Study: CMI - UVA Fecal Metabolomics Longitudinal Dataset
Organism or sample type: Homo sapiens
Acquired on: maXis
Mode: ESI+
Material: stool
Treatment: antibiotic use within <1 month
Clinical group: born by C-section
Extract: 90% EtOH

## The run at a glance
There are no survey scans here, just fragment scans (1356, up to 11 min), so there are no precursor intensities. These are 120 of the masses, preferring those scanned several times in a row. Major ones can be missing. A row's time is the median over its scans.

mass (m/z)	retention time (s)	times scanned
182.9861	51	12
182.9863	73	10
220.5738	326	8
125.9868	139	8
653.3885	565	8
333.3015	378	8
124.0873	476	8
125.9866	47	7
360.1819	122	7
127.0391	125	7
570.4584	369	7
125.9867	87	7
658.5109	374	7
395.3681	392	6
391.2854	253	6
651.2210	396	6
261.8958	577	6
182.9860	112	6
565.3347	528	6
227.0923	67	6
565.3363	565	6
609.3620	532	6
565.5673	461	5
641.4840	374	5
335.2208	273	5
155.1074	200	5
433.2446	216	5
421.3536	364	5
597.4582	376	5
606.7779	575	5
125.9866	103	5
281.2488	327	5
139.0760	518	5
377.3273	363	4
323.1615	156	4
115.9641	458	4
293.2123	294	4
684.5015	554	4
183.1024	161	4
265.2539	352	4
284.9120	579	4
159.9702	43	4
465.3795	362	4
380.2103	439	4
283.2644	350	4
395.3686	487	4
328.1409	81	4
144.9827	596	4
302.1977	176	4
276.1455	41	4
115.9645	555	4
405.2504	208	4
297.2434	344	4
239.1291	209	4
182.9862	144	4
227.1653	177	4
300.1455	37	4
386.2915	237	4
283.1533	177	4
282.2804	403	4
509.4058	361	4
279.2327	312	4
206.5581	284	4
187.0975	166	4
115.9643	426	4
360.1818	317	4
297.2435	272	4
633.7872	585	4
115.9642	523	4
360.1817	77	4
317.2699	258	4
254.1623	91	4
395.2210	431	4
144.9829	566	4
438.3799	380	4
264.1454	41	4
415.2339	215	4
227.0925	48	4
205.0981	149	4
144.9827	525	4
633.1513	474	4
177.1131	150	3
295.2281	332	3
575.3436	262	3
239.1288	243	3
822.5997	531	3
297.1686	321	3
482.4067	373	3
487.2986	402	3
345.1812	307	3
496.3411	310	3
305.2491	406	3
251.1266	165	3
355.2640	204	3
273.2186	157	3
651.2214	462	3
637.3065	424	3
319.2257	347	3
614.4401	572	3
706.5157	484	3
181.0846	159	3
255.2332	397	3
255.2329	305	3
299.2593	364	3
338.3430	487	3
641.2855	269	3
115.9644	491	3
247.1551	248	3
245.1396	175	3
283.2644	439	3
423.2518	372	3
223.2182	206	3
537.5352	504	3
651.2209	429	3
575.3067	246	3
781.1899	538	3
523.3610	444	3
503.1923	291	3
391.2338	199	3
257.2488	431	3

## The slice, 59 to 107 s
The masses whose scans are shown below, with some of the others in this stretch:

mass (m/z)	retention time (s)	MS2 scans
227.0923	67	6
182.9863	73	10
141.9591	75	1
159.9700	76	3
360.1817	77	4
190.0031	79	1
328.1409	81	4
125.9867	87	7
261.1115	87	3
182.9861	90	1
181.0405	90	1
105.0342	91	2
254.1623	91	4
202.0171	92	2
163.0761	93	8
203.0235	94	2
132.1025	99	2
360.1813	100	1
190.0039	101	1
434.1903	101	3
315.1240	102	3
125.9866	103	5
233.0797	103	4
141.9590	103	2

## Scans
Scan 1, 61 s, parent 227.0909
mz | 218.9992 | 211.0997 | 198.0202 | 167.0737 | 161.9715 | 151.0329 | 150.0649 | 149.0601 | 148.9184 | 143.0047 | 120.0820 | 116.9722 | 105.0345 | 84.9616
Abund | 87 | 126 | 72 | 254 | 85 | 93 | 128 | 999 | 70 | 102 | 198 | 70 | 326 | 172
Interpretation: Low-mass fragments fit 120.0820 C8H10N+. Often a marker: 120.0820 (phenylalanine immonium); isomers are possible. No confident formula. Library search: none.

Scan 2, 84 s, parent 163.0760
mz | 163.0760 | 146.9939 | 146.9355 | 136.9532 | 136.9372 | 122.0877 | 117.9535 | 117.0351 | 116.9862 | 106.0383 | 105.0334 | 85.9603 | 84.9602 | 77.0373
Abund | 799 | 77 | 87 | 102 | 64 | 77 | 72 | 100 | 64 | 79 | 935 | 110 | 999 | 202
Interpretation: Assigned product ions: 117.0351 C8H5O+, 105.0334 C7H5O+. Composition C10H11O2+; not identified further. May be an in-source fragment.

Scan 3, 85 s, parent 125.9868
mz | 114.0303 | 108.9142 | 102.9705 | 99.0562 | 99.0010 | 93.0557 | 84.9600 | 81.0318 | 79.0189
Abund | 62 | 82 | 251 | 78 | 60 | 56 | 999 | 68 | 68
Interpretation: Reads as inorganic or metal-containing ion.

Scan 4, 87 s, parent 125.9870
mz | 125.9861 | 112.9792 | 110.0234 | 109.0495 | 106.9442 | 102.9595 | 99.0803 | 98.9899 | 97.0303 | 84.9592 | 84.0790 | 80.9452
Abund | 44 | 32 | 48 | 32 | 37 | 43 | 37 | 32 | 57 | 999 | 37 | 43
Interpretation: Reads as inorganic or metal-containing ion. A better scan would help confirm this.

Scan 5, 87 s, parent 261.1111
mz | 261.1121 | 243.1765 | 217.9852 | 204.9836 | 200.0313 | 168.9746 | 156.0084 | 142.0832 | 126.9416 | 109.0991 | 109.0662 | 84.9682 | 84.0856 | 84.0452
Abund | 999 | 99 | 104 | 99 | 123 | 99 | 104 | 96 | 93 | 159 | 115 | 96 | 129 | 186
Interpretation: Composition C13H18NaO4+; not identified further. Another ion of the same compound would help confirm this.

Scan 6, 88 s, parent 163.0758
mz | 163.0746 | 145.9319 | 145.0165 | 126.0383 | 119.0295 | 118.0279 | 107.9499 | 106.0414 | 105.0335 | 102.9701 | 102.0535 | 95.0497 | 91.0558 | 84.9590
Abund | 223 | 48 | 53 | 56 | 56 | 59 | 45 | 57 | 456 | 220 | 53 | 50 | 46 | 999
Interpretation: Fragment formulas: 105.0335 C7H5O+, 95.0497 C6H7O+, 91.0558 C7H7+. Composition C10H11O2+; not identified further. May be an in-source fragment. Much of the strong signal is not assigned to this ion.

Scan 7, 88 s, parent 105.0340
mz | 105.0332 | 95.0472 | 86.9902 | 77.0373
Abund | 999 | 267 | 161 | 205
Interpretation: Best ion formula, uncertain: C7H5O+. A better scan would help confirm this.

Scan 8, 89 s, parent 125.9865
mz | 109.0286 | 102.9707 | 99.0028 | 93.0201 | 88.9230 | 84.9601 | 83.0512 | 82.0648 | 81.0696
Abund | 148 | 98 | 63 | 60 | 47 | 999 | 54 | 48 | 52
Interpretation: Reads as inorganic or metal-containing ion.

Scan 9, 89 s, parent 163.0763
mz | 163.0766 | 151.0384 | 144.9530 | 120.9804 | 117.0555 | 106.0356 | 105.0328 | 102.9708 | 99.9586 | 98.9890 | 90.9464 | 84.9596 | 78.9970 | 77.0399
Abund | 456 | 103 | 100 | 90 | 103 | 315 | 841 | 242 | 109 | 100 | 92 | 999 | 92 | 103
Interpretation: Fragment formulas: 105.0328 C7H5O+, 77.0399 C6H5+. Composition C10H11O2+; not identified further. May be an in-source fragment. Much of the strong signal is not assigned to this ion.

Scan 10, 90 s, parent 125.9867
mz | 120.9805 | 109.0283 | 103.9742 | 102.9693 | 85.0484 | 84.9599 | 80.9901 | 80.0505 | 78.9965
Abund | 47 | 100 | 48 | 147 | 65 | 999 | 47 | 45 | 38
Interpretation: Probably not a sample metabolite as such: calcium adduct ion, CaC3H4NO2+.

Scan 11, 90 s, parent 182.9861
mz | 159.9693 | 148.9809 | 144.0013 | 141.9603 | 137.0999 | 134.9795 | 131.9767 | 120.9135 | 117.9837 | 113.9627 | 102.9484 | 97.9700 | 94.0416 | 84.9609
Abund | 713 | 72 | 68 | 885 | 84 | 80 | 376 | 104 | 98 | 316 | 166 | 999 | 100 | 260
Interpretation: Reads as inorganic or metal-containing ion.

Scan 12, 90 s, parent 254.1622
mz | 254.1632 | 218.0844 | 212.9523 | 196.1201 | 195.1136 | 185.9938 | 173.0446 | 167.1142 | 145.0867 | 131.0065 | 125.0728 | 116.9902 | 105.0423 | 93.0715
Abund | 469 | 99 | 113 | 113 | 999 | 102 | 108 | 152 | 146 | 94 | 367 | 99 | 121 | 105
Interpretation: Best ion formula, uncertain: C10H24NO6+. The call may need more than this one scan. Much of the strong signal is not assigned to this ion.

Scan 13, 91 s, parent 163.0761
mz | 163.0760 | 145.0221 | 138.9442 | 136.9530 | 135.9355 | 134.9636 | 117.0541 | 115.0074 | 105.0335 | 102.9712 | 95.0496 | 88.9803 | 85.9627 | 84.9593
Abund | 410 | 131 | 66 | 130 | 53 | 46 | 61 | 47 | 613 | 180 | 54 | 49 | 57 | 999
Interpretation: Fragments: 105.0335 C7H5O+, 95.0496 C6H7O+. Composition C10H11O2+; not identified further. Much of the strong signal is not assigned to this ion.

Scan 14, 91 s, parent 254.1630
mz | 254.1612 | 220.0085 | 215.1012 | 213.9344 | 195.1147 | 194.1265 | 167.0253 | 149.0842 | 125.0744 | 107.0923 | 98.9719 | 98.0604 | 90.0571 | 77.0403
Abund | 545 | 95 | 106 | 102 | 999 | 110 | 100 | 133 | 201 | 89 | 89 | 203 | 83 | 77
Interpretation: Best ion formula, uncertain: C10H24NO6+. The call may need more than this one scan. Much of the strong signal is not assigned to this ion.

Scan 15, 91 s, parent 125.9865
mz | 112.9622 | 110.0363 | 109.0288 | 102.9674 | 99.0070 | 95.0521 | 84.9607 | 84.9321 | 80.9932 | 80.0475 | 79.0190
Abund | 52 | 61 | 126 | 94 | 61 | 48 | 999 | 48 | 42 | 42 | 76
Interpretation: Reads as inorganic or metal-containing ion. A better scan would help confirm this.

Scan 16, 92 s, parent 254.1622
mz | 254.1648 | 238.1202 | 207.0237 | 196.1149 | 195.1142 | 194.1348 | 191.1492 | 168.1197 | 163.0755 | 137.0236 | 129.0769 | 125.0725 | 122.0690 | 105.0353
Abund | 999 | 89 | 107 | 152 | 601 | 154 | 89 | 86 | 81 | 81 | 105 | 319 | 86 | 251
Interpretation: Low-mass fragments fit 125.0725 C6H9N2O+. Formula candidates: C11H20N5O2+, score 0.21. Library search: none.

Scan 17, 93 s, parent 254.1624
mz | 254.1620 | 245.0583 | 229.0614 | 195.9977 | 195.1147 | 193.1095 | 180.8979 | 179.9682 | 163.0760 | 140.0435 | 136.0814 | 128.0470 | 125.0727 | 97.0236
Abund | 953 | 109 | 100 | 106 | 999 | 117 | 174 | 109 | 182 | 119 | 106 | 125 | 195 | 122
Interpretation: Low-mass fragments fit 125.0727 C6H9N2O+. No confident formula. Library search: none.

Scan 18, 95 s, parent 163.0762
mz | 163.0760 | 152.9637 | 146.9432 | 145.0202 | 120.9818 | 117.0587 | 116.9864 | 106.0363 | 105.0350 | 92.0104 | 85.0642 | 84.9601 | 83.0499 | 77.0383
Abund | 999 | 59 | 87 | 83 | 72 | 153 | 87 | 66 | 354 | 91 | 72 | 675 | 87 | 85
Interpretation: Assigned ions: 105.0350 C7H5O+, 83.0499 C5H7O+, 77.0383 C6H5+. Ion C10H11O2+, likely [M+H]+ of C10H10O2; structure open.

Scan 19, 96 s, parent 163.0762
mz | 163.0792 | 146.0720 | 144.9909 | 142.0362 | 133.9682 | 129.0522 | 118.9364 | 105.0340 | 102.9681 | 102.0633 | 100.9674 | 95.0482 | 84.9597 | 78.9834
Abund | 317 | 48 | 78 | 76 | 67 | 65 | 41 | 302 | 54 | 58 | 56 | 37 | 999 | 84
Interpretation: Composition C10H11O2+; not identified further. Much of the strong signal is not assigned to this ion.

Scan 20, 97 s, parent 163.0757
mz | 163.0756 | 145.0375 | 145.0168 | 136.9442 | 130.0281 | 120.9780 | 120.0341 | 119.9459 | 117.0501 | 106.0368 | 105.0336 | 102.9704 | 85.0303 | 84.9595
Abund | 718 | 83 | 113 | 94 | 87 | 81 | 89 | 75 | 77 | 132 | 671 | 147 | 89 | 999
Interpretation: Composition C10H11O2+; not identified further.

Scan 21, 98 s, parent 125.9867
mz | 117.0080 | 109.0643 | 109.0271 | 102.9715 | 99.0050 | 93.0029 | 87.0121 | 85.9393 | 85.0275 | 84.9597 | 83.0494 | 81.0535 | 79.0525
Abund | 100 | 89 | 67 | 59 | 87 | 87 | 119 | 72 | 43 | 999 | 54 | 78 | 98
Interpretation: Reads as inorganic or metal-containing ion. A better scan would help confirm this.

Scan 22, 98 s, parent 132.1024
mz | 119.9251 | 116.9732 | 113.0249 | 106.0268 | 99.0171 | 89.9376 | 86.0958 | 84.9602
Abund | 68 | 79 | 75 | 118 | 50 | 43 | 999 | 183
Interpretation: Losses from the precursor: CH2O2 to 86.0958. Ion C6H14NO2+, likely [M+H]+ of C6H13NO2; structure open. Class: Carboxylic acids and derivatives. A better scan would help confirm this.

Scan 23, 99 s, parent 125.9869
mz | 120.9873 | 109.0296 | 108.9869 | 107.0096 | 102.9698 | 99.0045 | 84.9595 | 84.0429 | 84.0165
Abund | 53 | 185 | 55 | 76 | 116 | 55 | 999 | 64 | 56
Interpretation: Reads as inorganic or metal-containing ion. A better scan would help confirm this.

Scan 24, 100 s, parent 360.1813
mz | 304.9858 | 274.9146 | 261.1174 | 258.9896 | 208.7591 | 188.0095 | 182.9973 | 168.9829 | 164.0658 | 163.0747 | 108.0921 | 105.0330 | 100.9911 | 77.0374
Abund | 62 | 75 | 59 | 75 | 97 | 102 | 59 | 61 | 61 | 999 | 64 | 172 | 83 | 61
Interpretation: Composition C20H26NO5+; not identified further. A better scan would help confirm this.

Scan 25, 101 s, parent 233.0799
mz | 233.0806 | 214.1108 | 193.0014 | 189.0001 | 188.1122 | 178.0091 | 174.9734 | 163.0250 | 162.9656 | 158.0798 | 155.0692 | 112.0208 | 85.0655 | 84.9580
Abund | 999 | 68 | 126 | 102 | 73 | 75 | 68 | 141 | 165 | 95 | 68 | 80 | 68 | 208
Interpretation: Best ion formula, uncertain: C11H14NaO4+. Another ion of the same compound would help confirm this.

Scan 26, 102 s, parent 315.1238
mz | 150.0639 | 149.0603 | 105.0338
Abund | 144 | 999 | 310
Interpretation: [M+H]+ of C18H18O5; best candidate, uncertain: Diethylene glycol dibenzoate, O=C(OCCOCCOC(=O)c1ccccc1)c1ccccc1. Another ion of the same compound would help confirm this.

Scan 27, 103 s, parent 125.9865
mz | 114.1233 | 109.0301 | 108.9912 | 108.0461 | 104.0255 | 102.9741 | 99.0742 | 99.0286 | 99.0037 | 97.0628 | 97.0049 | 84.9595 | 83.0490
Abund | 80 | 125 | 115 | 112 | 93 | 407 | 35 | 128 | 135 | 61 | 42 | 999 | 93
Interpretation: Reads as inorganic or metal-containing ion. A better scan would help confirm this.

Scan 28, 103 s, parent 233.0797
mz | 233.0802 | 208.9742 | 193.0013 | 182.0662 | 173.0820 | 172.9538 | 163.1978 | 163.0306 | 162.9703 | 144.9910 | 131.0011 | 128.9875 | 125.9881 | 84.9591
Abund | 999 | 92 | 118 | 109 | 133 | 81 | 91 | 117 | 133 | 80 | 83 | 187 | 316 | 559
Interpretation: Composition C11H14NaO4+; not identified further. Another ion of the same compound would help confirm this. Much of the strong signal is not assigned to this ion.

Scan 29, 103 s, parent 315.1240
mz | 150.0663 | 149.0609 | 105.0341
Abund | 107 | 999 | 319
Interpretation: Likely Diethylene glycol dibenzoate, O=C(OCCOCCOC(=O)c1ccccc1)c1ccccc1 (C18H18O5, [M+H]+).
Structure candidates for C18H18O5 [M+H]+, most likely first: 0.84 Diethylene glycol dibenzoate, O=C(OCCOCCOC(=O)c1ccccc1)c1ccccc1; 0.16 none of these

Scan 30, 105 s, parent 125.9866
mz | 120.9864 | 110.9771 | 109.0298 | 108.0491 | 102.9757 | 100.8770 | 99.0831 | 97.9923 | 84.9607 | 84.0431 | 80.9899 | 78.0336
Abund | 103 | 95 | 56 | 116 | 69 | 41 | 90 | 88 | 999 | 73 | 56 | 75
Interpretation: Probably not a sample metabolite as such: calcium adduct ion, CaC3H4NO2+.

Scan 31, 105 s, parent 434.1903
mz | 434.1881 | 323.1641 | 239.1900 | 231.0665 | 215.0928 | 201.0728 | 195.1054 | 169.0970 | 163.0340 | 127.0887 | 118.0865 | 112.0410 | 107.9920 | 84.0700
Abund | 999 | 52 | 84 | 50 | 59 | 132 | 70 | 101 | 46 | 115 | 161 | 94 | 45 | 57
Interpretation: Low-mass fragments fit 118.0865 C5H12NO2+, 112.0410 C5H6NO2+. No confident formula. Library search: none.

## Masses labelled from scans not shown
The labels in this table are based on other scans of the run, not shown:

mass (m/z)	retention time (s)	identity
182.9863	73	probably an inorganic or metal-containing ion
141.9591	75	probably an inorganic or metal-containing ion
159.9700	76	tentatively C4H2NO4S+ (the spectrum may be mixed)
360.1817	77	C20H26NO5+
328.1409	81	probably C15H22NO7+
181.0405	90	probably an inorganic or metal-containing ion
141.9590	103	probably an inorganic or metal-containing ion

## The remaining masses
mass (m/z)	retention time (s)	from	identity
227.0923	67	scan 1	unknown
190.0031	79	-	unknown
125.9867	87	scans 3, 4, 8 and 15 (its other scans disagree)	probably an inorganic or metal-containing ion
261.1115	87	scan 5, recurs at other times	probably C13H18NaO4+ (perhaps background, or a peak's tail)
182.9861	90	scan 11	probably an inorganic or metal-containing ion
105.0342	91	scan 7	tentatively C7H5O+
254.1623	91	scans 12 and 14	tentatively C10H24NO6+ (the spectrum may be mixed)
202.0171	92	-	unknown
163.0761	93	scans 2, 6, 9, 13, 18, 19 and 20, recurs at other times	probably C10H10O2 [M+H]+ (perhaps background, or a peak's tail)
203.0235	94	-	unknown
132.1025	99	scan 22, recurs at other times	probably C6H13NO2 [M+H]+ (perhaps background, or a peak's tail)
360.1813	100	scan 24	probably C20H26NO5+
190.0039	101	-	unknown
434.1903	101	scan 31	unknown
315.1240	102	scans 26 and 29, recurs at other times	likely Diethylene glycol dibenzoate, C18H18O5 [M+H]+, usually a lab contaminant (perhaps background, or a peak's tail)
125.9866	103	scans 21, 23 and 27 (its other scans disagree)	probably an inorganic or metal-containing ion
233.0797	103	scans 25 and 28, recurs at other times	tentatively C11H14NaO4+ (perhaps background, or a peak's tail)